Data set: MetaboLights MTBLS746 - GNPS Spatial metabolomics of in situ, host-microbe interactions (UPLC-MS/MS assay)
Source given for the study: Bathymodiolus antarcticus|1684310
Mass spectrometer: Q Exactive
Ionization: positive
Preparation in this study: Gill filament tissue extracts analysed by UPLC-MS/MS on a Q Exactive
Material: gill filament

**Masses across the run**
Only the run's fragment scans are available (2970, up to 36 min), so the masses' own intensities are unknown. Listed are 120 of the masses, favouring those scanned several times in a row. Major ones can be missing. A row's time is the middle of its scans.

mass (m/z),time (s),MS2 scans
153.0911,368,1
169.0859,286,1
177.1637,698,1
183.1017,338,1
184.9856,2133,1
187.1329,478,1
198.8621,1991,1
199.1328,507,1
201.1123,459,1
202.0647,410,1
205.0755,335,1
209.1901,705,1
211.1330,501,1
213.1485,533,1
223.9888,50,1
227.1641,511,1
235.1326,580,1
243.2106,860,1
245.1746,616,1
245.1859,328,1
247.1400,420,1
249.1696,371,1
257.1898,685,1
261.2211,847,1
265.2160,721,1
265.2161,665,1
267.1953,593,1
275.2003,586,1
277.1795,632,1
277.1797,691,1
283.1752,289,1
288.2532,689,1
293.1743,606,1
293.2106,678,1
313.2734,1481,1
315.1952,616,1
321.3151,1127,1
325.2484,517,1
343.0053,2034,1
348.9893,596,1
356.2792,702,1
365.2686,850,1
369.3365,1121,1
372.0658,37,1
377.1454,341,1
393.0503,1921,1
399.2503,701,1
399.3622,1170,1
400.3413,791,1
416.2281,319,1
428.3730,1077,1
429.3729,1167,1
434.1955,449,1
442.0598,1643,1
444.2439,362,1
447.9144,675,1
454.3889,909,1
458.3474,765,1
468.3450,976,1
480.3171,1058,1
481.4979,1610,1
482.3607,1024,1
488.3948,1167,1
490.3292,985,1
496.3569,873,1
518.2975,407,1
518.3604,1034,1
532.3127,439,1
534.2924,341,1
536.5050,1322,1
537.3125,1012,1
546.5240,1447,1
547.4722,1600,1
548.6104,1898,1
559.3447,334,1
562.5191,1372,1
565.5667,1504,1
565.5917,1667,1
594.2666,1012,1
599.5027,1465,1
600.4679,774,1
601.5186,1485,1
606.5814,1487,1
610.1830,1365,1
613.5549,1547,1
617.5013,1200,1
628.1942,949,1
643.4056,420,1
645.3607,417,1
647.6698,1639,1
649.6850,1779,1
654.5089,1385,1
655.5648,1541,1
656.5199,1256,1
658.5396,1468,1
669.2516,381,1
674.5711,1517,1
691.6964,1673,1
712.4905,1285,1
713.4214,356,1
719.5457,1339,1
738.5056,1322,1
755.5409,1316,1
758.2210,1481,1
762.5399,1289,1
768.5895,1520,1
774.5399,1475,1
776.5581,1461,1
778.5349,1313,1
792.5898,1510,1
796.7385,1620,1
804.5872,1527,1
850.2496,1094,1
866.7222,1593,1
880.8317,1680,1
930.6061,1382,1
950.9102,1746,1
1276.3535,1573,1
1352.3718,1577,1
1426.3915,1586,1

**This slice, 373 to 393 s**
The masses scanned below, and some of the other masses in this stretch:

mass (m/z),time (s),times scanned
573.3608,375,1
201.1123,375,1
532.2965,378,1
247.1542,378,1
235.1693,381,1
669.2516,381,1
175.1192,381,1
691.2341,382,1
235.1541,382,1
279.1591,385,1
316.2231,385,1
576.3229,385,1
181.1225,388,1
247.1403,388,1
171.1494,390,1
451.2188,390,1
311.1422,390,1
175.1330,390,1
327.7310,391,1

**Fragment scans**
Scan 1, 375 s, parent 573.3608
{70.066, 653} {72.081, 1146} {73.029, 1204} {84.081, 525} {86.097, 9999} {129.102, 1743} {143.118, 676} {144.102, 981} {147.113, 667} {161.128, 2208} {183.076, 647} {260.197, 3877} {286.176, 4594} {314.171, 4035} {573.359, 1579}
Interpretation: Assigned ions: 260.197 C12H26N3O3+, 161.128 C7H17N2O2+, 129.102 C6H13N2O+, 86.097 C5H12N+. Best ion formula, uncertain: C26H49N6O8+. Estimated probability 0.65.

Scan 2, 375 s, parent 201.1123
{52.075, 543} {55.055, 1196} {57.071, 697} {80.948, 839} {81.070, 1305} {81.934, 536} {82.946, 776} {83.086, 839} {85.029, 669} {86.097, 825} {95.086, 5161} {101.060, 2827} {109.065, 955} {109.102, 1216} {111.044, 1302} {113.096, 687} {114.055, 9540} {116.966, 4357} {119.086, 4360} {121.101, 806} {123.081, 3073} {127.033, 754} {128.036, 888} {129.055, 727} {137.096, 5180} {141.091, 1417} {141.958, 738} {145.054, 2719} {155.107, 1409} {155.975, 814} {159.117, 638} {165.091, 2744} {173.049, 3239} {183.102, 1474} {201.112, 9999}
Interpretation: Neutral losses: H2O to 183.102, 2 H2O to 165.091, C2H4O2 to 141.091, CH2O2 + H2O to 137.096. Assigned ions: 137.096 C9H13O+, 95.086 C7H11+. The ion is C10H17O4+. Estimated probability 0.96.

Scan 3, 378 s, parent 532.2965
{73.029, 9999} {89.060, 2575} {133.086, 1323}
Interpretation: Best ion formula, uncertain: C22H46NO13+. Estimated probability 0.71. Class: Carboxylic acids and derivatives. This scan alone may not settle the call.
Ranked candidates for C22H42O13 [M+NH4]+:
- O=C(O)CCOCCOCCOCCOCCOCCOCCOCCOCCOCCC(=O)O, p=11%
- O=COCCOCCOCCOCCOCCOCCOCCOCCOCCOCCOC=O (in silico), p=6%
- not listed, p=83%

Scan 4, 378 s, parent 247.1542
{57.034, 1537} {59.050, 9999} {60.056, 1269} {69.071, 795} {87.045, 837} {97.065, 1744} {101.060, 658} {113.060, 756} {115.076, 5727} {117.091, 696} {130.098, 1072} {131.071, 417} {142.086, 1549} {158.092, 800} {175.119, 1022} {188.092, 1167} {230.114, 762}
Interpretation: Fragments: 115.076 C6H11O2+, 97.065 C6H9O+, 59.050 C3H7O+, 57.034 C3H5O+. Likely formula C12H22O5 ([M+H]+, ion C12H23O5+). Estimated probability 0.70.

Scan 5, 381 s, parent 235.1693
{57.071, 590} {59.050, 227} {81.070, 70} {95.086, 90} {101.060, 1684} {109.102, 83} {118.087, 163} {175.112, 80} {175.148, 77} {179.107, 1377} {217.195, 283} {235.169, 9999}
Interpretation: Neutral losses: C4H8 to 179.107. Peaks explained: 179.107 C11H15O2+, 109.102 C8H13+, 101.060 C5H9O2+, 95.086 C7H11+, 59.050 C3H7O+, 57.071 C4H9+. [M+H]+ of C15H22O2; best candidate, uncertain: 3,5-Ditert-butyl-4-hydroxybenzaldehyde, CC(C)(C)c1cc(C=O)cc(C(C)(C)C)c1O. Estimated probability 0.55.
Ranked candidates for C15H22O2 [M+H]+:
- 3,5-Ditert-butyl-4-hydroxybenzaldehyde, CC(C)(C)c1cc(C=O)cc(C(C)(C)C)c1O, p=55%
- 3,5-Di-tert-butylsalicylaldehyde, CC(C)(C)c1cc(C=O)c(O)c(C(C)(C)C)c1, p=7%
- not listed, p=38%

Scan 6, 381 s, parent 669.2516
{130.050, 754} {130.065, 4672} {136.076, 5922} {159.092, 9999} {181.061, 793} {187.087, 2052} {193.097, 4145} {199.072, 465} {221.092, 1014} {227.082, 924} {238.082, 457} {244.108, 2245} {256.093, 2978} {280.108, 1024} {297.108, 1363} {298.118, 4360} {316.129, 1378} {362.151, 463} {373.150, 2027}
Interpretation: By mass alone: 159.092 C10H11N2+, 136.076 C8H10NO+, 130.065 C9H8N+, 130.050 C5H8NO3+.

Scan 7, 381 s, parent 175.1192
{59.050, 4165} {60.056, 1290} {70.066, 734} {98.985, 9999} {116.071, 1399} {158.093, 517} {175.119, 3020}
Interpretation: Assigned ions: 158.093 C6H12N3O2+, 116.071 C5H10NO2+, 70.066 C4H8N+, 59.050 C3H7O+. The ion is C6H15N4O2+. Some main peaks are unassigned, so the spectrum may be mixed.

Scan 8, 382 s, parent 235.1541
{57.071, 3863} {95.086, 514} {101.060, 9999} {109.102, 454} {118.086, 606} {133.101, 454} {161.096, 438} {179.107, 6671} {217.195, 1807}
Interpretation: Peaks explained: 109.102 C8H13+, 101.060 C5H9O2+, 95.086 C7H11+, 57.071 C4H9+. Best ion formula, uncertain: C11H23O5+. Estimated probability 0.73.

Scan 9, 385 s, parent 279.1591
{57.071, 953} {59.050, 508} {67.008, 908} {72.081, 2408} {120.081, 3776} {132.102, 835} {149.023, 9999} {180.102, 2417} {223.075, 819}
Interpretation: By mass alone: 149.023 C8H5O3+, 132.102 C6H14NO2+, 120.081 C8H10N+, 72.081 C4H10N+.

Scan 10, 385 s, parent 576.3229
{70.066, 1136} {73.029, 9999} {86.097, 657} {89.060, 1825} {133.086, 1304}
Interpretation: Likely formula C24H46O14 ([M+NH4]+, ion C24H50NO14+). This scan alone may not settle the call. Estimated probability 0.71.
Ranked candidates for C24H46O14 [M+NH4]+:
- O=COCCOCCOCCOCCOCCOCCOCCOCCOCCOCCOCCOC=O (in silico), p=9%
- O=C(O)CCOCCOCCOCCOCCOCCOCCOCCOCCOCCOCCC(=O)O, p=8%
- not listed, p=83%

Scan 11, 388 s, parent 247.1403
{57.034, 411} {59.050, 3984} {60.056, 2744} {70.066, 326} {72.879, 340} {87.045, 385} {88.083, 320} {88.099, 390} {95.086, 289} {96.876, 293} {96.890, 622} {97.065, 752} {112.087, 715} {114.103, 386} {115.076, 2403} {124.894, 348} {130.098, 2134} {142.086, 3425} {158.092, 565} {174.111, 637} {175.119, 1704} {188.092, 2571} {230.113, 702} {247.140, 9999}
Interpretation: Neutral losses: NH3 to 230.113. Peaks explained: 188.092 C8H14NO4+, 142.086 C7H12NO2+, 115.076 C6H11O2+, 59.050 C3H7O+. Tentatively Octopine, CC(NC(CCCNC(=N)N)C(=O)O)C(=O)O or a related isomer (C9H18N4O4, [M+H]+). Estimated probability 0.52. Class: Carboxylic acids and derivatives.
Ranked candidates for C9H18N4O4 [M+H]+:
- Octopine, CC(NC(CCCNC(=N)N)C(=O)O)C(=O)O, p=28%
- not listed, p=72%

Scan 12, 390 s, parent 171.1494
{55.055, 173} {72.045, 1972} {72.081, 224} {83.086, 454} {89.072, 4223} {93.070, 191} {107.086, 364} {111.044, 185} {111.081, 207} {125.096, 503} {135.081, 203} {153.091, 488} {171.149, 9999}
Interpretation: Fragments: 125.096 C8H13O+, 89.072 C3H9N2O+, 72.045 C3H6NO+. Tentatively 3-Cyclohexyl-1,1-dimethylurea, CN(C)C(=O)NC1CCCCC1 or a related isomer (C9H18N2O, [M+H]+). Estimated probability 0.55.
Ranked candidates for C9H18N2O [M+H]+:
- 3-Cyclohexyl-1,1-dimethylurea, CN(C)C(=O)NC1CCCCC1, p=32%
- not listed, p=68%

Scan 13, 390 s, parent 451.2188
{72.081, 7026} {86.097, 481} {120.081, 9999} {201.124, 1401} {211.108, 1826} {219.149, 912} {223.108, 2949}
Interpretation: By mass alone: 120.081 C8H10N+, 72.081 C4H10N+. Candidate ion formulas, none certain: C21H31N4O7+, score 0.24.

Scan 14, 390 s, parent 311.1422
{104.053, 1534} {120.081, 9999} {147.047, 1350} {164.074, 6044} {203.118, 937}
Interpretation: Fragments: 164.074 C6H14NO2S+, 120.081 C8H10N+. Likely COC(=O)C(CCSC)NC(=O)C(N)Cc1ccccc1 or a close isomer (C15H22N2O3S, [M+H]+). Estimated probability 0.73. Class: Carboxylic acids and derivatives.

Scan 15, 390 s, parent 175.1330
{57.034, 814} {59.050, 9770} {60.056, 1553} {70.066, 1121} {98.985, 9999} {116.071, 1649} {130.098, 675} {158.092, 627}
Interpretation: By mass alone: 130.098 C5H12N3O+, 116.071 C5H10NO2+.

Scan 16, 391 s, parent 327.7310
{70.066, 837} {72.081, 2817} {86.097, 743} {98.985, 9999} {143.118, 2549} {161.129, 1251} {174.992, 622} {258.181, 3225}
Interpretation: By mass alone: 86.097 C5H12N+, 72.081 C4H10N+, 70.066 C4H8N+.

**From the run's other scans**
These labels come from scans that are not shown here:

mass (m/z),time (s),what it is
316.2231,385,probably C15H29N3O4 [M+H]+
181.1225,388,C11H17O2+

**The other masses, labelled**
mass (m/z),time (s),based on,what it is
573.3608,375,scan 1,tentatively C26H49N6O8+
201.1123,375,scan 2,C10H17O4+
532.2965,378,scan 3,"tentatively C22H46NO13+, in a PEG-type series, so probably a contaminant"
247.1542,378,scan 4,probably C12H22O5 [M+H]+
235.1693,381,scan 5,"tentatively 3,5-Ditert-butyl-4-hydroxybenzaldehyde, C15H22O2 [M+H]+, usually a lab contaminant"
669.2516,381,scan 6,no label
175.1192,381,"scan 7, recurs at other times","probably C6H15N4O2+ (the spectrum may be mixed) (perhaps background, or a peak's tail)"
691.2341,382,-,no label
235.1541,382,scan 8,tentatively C11H23O5+
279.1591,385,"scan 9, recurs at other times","no label (perhaps background, or a peak's tail)"
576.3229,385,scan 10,"probably C24H46O14 [M+NH4]+, in a PEG-type series, so probably a contaminant"
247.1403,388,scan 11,"tentatively Octopine or an isomer, C9H18N4O4 [M+H]+"
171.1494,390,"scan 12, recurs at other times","tentatively 3-Cyclohexyl-1,1-dimethylurea or an isomer, C9H18N2O [M+H]+ (perhaps background, or a peak's tail)"
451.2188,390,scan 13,no label
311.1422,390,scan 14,"likely COC(=O)C(CCSC)NC(=O)C(N)Cc1ccccc1 or an isomer, C15H22N2O3S [M+H]+"
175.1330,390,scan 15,no label
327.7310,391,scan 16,no label